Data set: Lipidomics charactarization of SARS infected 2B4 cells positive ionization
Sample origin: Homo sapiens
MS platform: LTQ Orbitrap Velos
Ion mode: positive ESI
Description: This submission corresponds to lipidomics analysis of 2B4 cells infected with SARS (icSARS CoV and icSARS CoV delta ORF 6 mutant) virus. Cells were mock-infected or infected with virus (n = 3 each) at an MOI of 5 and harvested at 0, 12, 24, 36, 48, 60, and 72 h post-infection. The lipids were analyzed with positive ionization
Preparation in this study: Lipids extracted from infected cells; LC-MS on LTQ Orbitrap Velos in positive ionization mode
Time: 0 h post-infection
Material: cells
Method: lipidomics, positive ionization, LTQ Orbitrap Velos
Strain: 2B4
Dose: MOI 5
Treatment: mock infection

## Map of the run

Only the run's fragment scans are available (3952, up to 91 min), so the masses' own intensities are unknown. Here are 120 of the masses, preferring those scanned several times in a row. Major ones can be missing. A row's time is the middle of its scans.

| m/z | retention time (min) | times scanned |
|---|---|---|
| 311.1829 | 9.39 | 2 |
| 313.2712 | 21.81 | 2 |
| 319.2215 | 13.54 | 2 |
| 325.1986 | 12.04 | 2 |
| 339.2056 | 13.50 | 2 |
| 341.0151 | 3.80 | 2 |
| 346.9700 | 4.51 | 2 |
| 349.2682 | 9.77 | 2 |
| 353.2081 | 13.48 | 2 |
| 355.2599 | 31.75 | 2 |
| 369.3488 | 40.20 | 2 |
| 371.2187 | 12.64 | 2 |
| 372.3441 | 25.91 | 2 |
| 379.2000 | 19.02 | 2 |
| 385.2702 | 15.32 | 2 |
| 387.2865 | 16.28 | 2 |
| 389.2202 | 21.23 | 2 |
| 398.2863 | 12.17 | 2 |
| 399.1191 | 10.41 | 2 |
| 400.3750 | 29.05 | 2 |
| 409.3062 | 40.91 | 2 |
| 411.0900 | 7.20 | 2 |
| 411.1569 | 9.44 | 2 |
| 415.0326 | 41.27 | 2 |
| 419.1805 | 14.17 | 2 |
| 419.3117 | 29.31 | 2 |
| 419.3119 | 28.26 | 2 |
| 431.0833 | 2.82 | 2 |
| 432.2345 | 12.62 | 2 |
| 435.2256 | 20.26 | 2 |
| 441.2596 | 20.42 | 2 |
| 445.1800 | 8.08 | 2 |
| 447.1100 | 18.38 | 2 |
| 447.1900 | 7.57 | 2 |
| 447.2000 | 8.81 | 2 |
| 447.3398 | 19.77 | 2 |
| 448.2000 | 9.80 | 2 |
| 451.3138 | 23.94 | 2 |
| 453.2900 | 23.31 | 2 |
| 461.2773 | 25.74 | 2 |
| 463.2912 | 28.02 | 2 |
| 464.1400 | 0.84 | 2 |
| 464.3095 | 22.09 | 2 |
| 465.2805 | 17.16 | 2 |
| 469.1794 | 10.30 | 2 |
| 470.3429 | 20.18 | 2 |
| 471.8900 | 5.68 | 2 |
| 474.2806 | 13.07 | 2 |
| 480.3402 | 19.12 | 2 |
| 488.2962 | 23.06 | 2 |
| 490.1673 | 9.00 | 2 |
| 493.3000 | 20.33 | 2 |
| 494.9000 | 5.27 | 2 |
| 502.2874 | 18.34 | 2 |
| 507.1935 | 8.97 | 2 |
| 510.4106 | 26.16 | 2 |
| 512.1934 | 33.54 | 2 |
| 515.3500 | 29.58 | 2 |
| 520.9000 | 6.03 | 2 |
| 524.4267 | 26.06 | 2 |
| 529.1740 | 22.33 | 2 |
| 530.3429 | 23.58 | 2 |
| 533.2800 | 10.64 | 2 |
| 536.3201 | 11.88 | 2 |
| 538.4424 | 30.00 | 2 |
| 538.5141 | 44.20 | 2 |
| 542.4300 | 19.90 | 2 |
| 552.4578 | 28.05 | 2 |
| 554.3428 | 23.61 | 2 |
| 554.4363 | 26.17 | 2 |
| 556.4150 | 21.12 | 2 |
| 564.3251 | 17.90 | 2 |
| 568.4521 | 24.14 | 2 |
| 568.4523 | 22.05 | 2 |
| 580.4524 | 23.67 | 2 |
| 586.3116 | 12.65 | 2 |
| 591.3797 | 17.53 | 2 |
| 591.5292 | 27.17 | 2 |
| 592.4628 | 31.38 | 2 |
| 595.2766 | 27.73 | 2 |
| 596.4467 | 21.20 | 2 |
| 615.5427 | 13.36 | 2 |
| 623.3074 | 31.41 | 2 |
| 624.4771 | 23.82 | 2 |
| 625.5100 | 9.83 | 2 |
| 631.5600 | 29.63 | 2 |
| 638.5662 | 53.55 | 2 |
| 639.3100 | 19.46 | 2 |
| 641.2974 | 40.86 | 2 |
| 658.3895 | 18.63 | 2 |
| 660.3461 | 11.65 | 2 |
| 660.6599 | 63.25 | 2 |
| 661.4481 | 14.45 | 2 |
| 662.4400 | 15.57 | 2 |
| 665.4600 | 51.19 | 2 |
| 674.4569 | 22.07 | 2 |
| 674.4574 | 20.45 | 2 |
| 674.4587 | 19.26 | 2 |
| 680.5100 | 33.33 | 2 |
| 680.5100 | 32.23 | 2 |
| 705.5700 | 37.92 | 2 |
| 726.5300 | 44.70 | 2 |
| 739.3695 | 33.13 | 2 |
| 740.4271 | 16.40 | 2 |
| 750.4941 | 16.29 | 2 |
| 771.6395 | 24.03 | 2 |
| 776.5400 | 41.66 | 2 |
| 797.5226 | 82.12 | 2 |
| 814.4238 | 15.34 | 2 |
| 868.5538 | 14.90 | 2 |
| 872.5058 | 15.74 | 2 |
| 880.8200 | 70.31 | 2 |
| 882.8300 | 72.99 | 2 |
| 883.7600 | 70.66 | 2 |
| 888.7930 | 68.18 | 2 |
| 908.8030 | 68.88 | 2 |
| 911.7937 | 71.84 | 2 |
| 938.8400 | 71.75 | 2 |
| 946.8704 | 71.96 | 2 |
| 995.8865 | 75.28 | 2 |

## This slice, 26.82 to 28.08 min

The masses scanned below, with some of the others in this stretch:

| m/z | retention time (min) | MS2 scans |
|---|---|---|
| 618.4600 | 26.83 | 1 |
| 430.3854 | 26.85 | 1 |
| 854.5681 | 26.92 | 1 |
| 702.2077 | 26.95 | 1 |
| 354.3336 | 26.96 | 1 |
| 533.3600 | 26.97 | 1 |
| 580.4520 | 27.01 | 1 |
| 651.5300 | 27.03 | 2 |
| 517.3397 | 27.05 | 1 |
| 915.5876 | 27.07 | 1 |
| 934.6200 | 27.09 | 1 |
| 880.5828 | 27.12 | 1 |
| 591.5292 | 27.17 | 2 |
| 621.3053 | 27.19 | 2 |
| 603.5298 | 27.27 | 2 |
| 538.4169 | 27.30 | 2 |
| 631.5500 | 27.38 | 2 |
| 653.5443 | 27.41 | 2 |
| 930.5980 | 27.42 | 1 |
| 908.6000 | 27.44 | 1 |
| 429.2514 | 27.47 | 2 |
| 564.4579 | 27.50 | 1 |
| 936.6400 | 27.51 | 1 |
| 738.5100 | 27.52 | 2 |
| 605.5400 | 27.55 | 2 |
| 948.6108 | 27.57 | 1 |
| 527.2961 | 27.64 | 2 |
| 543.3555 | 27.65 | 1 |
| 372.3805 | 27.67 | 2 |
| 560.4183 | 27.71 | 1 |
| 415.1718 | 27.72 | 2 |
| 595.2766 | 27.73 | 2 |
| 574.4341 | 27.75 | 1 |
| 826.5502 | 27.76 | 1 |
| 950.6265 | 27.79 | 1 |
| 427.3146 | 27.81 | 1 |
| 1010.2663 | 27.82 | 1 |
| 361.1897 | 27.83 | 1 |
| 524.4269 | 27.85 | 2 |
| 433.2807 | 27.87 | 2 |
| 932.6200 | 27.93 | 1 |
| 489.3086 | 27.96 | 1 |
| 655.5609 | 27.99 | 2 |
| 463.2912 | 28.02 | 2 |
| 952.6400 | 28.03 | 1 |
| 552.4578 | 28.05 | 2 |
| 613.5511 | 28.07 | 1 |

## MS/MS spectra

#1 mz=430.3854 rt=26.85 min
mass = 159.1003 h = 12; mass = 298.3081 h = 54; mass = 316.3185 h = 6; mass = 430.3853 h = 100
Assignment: Tentative composition C25H52NO4+.
Annotated peaks:
430.3853 precursor
316.3185 C19H42NO2+
298.3081 C19H40NO+
159.1003 C8H15O3+

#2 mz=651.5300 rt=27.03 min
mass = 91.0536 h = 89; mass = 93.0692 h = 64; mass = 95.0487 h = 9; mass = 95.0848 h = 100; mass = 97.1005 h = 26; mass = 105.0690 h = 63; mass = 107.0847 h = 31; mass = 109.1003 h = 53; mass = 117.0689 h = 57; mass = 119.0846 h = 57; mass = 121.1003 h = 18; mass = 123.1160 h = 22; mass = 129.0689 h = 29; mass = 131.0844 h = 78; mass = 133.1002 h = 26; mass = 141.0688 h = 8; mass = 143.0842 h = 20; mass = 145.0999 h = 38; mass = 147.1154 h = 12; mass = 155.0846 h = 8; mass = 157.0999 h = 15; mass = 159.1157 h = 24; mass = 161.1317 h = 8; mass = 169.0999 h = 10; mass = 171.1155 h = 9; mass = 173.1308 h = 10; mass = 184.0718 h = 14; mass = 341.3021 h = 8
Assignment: Likely formula C43H72O5 ([M+H-H2O]+, ion C43H71O4+).
Annotated peaks:
341.3021 C21H41O3+
173.1308 C13H17+
171.1155 C13H15+
169.0999 C13H13+
161.1317 C12H17+
159.1157 C12H15+
157.0999 C12H13+
155.0846 C12H11+
147.1154 C11H15+
145.0999 C11H13+
143.0842 C11H11+
141.0688 C11H9+
133.1002 C10H13+
131.0844 C10H11+
129.0689 C10H9+
123.1160 C9H15+
121.1003 C9H13+
119.0846 C9H11+
117.0689 C9H9+
109.1003 C8H13+
107.0847 C8H11+
105.0690 C8H9+
97.1005 C7H13+
95.0848 C7H11+
95.0487 C6H7O+
93.0692 C7H9+
91.0536 C7H7+

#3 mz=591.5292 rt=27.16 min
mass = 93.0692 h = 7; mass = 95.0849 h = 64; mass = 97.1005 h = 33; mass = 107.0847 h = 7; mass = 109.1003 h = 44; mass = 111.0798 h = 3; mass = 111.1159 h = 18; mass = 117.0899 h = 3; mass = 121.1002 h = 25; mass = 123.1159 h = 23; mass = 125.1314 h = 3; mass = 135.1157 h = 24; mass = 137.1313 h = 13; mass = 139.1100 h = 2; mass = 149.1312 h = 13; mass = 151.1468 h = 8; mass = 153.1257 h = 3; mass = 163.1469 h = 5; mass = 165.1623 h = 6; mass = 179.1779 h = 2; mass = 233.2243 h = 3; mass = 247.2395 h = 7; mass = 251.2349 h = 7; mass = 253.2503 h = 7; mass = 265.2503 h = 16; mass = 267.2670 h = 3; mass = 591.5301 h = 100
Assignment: Likely formula C38H72O5 ([M+H-H2O]+, ion C38H71O4+). Likely class: Glycerolipids.
Annotated peaks:
591.5301 precursor
267.2670 C18H35O+
265.2503 C18H33O+
253.2503 C17H33O+
251.2349 C17H31O+
247.2395 C18H31+
165.1623 C12H21+
163.1469 C12H19+
153.1257 C10H17O+
151.1468 C11H19+
149.1312 C11H17+
137.1313 C10H17+
135.1157 C10H15+
125.1314 C9H17+
123.1159 C9H15+
121.1002 C9H13+
117.0899 C6H13O2+
111.1159 C8H15+
111.0798 C7H11O+
109.1003 C8H13+
107.0847 C8H11+
97.1005 C7H13+
95.0849 C7H11+
93.0692 C7H9+

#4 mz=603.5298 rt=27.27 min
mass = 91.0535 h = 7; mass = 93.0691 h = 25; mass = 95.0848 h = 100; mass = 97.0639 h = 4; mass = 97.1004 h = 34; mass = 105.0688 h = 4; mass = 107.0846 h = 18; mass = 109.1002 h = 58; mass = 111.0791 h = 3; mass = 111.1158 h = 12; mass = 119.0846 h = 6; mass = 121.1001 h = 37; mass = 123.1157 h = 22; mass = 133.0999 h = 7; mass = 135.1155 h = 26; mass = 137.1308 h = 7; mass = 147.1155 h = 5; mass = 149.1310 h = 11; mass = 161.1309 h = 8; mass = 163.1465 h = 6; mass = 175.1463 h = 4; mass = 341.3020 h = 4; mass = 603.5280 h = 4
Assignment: Likely formula C39H72O5 ([M+H-H2O]+, ion C39H71O4+). Likely class: Glycerolipids.
Annotated peaks:
603.5280 precursor
341.3020 C21H41O3+
163.1465 C12H19+
161.1309 C12H17+
149.1310 C11H17+
147.1155 C11H15+
137.1308 C10H17+
135.1155 C10H15+
133.0999 C10H13+
123.1157 C9H15+
121.1001 C9H13+
119.0846 C9H11+
111.1158 C8H15+
109.1002 C8H13+
107.0846 C8H11+
97.1004 C7H13+
95.0848 C7H11+
93.0691 C7H9+
91.0535 C7H7+

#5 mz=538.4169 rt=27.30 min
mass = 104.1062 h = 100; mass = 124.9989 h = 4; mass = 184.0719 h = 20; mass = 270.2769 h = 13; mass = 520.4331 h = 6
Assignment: Low-mass fragments fit 104.1062 C5H14NO+. Commonly read as 104.1062 (choline), though other structures fit. Formula candidates: C30H56N3O5+ 0.23. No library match.

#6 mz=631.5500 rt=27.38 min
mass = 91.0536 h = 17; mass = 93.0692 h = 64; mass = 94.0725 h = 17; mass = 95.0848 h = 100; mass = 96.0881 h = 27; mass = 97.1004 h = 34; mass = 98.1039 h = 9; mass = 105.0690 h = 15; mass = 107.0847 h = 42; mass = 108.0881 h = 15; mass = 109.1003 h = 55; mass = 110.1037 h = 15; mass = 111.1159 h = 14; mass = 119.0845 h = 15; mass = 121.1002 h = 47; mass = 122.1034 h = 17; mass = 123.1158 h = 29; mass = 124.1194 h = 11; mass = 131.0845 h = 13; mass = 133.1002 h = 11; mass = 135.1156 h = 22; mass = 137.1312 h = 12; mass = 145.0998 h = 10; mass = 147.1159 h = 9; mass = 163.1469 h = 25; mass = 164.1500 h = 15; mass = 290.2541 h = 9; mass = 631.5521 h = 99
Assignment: Low-mass fragments fit 163.1469 C12H19+, 147.1159 C11H15+, 145.0998 C11H13+, 137.1312 C10H17+, 135.1156 C10H15+, 133.1002 C10H13+, 131.0845 C10H11+, 123.1158 C9H15+, 121.1002 C9H13+, 119.0845 C9H11+, 111.1159 C8H15+, 109.1003 C8H13+, 107.0847 C8H11+, 105.0690 C8H9+, 97.1004 C7H13+, 95.0848 C7H11+, 93.0692 C7H9+, 91.0536 C7H7+. Commonly read as 91.0536 (benzyl or tropylium), though other structures fit. No formula scored well. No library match.

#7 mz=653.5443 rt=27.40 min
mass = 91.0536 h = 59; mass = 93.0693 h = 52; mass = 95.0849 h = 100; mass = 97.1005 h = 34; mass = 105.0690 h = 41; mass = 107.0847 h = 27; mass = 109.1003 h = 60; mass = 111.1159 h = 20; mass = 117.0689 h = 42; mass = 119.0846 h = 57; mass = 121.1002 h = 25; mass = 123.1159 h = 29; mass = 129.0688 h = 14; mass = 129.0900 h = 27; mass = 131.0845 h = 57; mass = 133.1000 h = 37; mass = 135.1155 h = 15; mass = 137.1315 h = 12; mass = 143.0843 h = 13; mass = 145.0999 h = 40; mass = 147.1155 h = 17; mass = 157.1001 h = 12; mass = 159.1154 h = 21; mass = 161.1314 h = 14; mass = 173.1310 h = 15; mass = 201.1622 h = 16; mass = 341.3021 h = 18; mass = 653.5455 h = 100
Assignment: Composition C43H73O4+; not identified further.
Annotated peaks:
653.5455 precursor
341.3021 C21H41O3+
201.1622 C15H21+
173.1310 C13H17+
161.1314 C12H17+
159.1154 C12H15+
157.1001 C12H13+
147.1155 C11H15+
145.0999 C11H13+
143.0843 C11H11+
137.1315 C10H17+
135.1155 C10H15+
133.1000 C10H13+
131.0845 C10H11+
129.0900 C7H13O2+
129.0688 C10H9+
123.1159 C9H15+
121.1002 C9H13+
119.0846 C9H11+
117.0689 C9H9+
111.1159 C8H15+
109.1003 C8H13+
107.0847 C8H11+
105.0690 C8H9+
97.1005 C7H13+
95.0849 C7H11+
93.0693 C7H9+
91.0536 C7H7+

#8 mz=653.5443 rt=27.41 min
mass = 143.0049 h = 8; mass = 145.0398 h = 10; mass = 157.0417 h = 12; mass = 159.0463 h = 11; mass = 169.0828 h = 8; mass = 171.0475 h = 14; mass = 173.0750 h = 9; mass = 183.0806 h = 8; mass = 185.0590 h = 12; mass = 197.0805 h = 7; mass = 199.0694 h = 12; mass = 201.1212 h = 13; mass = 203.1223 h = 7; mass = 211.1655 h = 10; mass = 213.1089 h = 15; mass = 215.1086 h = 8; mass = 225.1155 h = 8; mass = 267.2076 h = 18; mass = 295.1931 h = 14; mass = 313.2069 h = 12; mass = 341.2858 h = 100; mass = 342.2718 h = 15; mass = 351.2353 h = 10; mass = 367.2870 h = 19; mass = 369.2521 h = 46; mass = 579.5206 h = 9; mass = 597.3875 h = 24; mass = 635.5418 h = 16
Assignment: Composition C43H73O4+; not identified further. This scan alone may not settle the call.

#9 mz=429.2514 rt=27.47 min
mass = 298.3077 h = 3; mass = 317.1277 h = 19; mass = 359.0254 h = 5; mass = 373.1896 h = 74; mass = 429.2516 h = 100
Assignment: Precursor loses C4H8 to 373.1896. Formula candidates: C16H37N4O9+ 0.09. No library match.

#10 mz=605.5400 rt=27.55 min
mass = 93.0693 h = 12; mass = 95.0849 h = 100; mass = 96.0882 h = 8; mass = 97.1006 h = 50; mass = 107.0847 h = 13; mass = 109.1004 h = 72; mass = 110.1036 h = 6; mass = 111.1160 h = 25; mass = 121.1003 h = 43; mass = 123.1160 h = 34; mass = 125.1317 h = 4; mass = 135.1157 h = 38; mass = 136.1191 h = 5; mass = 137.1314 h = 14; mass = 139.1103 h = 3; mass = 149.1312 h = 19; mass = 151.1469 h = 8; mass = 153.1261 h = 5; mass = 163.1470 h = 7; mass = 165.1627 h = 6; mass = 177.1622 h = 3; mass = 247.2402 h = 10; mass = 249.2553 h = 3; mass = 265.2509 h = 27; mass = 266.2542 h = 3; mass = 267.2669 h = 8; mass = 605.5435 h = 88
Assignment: Low-mass fragments fit 165.1627 C12H21+, 163.1470 C12H19+, 151.1469 C11H19+, 149.1312 C11H17+, 137.1314 C10H17+, 135.1157 C10H15+, 123.1160 C9H15+, 121.1003 C9H13+, 111.1160 C8H15+, 109.1004 C8H13+, 107.0847 C8H11+, 97.1006 C7H13+, 95.0849 C7H11+, 93.0693 C7H9+. Formula candidates: C34H73N2O6+ 0.27. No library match.

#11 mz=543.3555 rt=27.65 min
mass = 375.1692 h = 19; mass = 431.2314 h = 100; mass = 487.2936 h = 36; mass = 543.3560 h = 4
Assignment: Likely formula C33H51O4P ([M+H]+, ion C33H52O4P+).
Annotated peaks:
543.3560 precursor
487.2936 C29H44O4P+ (loss of C4H8)
431.2314 C25H36O4P+
375.1692 C21H28O4P+

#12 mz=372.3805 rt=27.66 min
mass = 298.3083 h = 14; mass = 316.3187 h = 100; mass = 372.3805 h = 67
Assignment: Composition C23H50NO2+; not identified further.
Annotated peaks:
372.3805 precursor
316.3187 C19H42NO2+ (loss of C4H8)
298.3083 C19H40NO+ (loss of C4H10O)

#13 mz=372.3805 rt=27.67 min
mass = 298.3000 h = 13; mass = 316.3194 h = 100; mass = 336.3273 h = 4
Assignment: Composition C23H50NO2+; not identified further. This scan alone may not settle the call.
Annotated peaks:
316.3194 C19H42NO2+ (loss of C4H8)

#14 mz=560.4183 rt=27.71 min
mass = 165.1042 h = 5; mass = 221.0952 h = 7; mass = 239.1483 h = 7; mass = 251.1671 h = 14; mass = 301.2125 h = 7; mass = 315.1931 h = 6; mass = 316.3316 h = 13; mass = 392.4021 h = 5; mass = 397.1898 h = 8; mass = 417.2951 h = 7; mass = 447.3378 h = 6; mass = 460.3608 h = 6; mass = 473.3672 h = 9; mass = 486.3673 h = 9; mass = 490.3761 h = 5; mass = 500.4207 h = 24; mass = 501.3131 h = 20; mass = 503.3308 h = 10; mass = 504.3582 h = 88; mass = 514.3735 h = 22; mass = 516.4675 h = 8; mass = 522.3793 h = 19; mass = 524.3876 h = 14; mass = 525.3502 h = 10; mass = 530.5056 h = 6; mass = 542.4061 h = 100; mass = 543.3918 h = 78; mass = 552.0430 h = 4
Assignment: Precursor loses NH3 to 543.3918, C4H8 to 504.3582. No formula scored well. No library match.

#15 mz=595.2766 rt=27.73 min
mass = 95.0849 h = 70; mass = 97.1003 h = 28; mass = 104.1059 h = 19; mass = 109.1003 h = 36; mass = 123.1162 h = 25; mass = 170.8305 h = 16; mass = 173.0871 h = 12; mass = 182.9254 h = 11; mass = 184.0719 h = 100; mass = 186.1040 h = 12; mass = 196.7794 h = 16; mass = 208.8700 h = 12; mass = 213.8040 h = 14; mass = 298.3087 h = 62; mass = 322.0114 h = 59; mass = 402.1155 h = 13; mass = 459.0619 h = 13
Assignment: Low-mass fragments fit 123.1162 C9H15+, 109.1003 C8H13+, 104.1059 C5H14NO+, 97.1003 C7H13+, 95.0849 C7H11+. Commonly read as 104.1059 (choline), though other structures fit. No formula scored well. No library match.

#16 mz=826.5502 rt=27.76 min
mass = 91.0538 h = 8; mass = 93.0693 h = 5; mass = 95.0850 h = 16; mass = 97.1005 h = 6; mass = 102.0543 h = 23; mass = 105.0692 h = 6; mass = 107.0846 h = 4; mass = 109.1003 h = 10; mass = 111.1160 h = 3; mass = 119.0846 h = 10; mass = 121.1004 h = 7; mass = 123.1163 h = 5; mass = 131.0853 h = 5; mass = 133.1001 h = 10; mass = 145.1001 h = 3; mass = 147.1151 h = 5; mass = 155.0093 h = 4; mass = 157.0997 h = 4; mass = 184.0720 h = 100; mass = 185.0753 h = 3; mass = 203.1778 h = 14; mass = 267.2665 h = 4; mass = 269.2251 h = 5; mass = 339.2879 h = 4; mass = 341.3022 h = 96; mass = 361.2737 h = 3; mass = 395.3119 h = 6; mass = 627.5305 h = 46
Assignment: Likely formula C45H80NO10P ([M+H]+, ion C45H81NO10P+).
Annotated peaks:
627.5305 C41H71O4+
395.3119 C24H43O4+
341.3022 C21H41O3+
339.2879 C21H39O3+
269.2251 C20H29+
203.1778 C15H23+
184.0720 C5H15NO4P+
155.0093 C3H8O5P+
147.1151 C11H15+
133.1001 C10H13+
131.0853 C10H11+
123.1163 C9H15+
121.1004 C9H13+
119.0846 C9H11+
109.1003 C8H13+
107.0846 C8H11+
105.0692 C8H9+
102.0543 C4H8NO2+
97.1005 C7H13+
95.0850 C7H11+
93.0693 C7H9+
91.0538 C7H7+
Chance of each structure for C45H80NO10P [M+H]+:
24% CCCCCC=CCC=CCC=CCC=CCCCC(=O)OC(COC(=O)CCCCCCCCCCCCCCCCC)COP(=O)(O)OCCNCC(=O)O
76% something else

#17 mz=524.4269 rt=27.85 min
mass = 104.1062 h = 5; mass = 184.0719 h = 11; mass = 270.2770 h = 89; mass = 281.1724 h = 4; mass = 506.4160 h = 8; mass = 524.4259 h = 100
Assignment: Tentative composition C31H58NO5+.
Annotated peaks:
524.4259 precursor
506.4160 C31H56NO4+ (loss of H2O)
281.1724 C16H25O4+
270.2770 C17H36NO+
104.1062 C5H14NO+

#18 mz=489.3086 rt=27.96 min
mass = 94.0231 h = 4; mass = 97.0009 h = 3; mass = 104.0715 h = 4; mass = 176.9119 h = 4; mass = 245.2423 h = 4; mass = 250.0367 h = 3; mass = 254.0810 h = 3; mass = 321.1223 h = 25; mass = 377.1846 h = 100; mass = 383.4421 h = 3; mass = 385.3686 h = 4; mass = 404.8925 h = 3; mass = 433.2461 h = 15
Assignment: Likely formula C29H45O4P ([M+H]+, ion C29H46O4P+).
Annotated peaks:
433.2461 C25H38O4P+ (loss of C4H8)
377.1846 C21H30O4P+
321.1223 C17H22O4P+
Chance of each structure for C29H45O4P [M+H]+:
20% bis(2,4-ditert-butylphenyl) methyl phosphate, COP(=O)(Oc1ccc(C(C)(C)C)cc1C(C)(C)C)Oc1ccc(C(C)(C)C)cc1C(C)(C)C
80% something else

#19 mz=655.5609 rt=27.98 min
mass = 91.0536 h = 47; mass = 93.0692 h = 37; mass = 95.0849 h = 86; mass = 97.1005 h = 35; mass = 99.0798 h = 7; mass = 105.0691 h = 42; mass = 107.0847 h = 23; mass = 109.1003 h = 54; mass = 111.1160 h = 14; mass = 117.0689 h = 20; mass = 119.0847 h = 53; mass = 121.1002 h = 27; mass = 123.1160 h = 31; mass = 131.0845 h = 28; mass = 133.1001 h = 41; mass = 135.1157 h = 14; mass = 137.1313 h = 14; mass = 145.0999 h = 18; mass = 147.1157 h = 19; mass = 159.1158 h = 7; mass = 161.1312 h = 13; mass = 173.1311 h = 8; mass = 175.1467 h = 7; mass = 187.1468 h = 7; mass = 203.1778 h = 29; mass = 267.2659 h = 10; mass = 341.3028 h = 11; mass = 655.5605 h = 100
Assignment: Likely formula C43H76O5 ([M+H-H2O]+, ion C43H75O4+).
Annotated peaks:
655.5605 precursor
341.3028 C21H41O3+
267.2659 C18H35O+
203.1778 C15H23+
187.1468 C14H19+
175.1467 C13H19+
173.1311 C13H17+
161.1312 C12H17+
159.1158 C12H15+
147.1157 C11H15+
145.0999 C11H13+
137.1313 C10H17+
135.1157 C10H15+
133.1001 C10H13+
131.0845 C10H11+
123.1160 C9H15+
121.1002 C9H13+
119.0847 C9H11+
117.0689 C9H9+
111.1160 C8H15+
109.1003 C8H13+
107.0847 C8H11+
105.0691 C8H9+
99.0798 C6H11O+
97.1005 C7H13+
95.0849 C7H11+
93.0692 C7H9+
91.0536 C7H7+

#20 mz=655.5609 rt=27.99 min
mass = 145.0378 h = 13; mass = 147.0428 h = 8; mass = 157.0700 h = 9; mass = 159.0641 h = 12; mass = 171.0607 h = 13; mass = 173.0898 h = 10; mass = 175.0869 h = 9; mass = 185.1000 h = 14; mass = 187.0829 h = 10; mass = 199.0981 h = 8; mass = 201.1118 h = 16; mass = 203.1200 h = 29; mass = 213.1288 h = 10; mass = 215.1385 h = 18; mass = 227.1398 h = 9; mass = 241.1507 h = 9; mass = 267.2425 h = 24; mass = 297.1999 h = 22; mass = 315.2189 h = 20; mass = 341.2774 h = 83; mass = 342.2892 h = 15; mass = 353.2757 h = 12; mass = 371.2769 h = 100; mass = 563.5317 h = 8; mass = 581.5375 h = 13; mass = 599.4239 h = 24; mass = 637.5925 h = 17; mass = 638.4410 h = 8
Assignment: Composition C43H75O4+; not identified further. This scan alone may not settle the call. Some main peaks are unassigned, so the spectrum may be mixed.

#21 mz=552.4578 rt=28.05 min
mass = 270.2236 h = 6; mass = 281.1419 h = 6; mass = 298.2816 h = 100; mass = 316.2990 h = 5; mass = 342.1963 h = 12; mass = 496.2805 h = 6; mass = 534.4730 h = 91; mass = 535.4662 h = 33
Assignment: Tentative composition C33H62NO5+. This scan alone may not settle the call.

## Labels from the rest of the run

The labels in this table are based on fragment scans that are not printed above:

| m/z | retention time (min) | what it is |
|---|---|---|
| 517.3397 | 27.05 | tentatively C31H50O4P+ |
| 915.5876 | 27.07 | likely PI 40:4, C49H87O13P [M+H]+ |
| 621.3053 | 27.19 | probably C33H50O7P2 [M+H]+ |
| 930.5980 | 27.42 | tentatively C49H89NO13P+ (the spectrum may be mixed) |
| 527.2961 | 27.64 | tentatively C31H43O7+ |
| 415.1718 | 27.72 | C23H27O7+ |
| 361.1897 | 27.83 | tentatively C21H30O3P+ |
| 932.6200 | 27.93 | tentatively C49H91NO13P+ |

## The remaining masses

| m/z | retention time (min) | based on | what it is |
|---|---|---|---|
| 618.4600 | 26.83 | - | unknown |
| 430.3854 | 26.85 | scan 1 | tentatively C25H52NO4+ |
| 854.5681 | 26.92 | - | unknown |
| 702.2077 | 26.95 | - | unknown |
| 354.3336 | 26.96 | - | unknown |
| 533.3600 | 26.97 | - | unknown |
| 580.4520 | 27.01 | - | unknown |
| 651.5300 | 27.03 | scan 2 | probably C43H72O5 [M+H-H2O]+ |
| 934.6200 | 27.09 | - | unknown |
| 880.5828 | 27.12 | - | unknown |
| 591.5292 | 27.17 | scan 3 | probably C38H72O5 [M+H-H2O]+ |
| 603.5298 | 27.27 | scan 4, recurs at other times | probably C39H72O5 [M+H-H2O]+ (perhaps background, or a peak's tail) |
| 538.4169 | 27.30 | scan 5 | unknown |
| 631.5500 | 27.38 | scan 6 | unknown |
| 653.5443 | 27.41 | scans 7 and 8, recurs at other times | C43H73O4+ (perhaps background, or a peak's tail) |
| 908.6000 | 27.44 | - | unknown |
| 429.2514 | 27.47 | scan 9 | unknown |
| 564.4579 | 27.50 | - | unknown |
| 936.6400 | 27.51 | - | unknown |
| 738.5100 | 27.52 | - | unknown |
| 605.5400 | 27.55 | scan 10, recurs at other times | unknown (perhaps background, or a peak's tail) |
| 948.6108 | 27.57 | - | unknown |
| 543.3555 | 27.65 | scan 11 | probably C33H51O4P [M+H]+ |
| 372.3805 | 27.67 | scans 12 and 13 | C23H50NO2+ |
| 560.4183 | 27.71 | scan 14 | unknown |
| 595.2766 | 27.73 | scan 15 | unknown |
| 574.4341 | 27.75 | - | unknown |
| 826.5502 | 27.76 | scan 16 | probably C45H80NO10P [M+H]+ |
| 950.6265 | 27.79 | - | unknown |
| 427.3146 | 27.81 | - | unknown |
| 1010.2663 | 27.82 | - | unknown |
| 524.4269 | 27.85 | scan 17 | tentatively C31H58NO5+ |
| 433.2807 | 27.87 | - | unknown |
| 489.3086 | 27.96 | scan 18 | probably C29H45O4P [M+H]+ |
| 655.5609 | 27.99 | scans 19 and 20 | probably C43H76O5 [M+H-H2O]+ |
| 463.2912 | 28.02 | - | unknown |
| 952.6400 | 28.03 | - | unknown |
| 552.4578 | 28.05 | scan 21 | tentatively C33H62NO5+ |
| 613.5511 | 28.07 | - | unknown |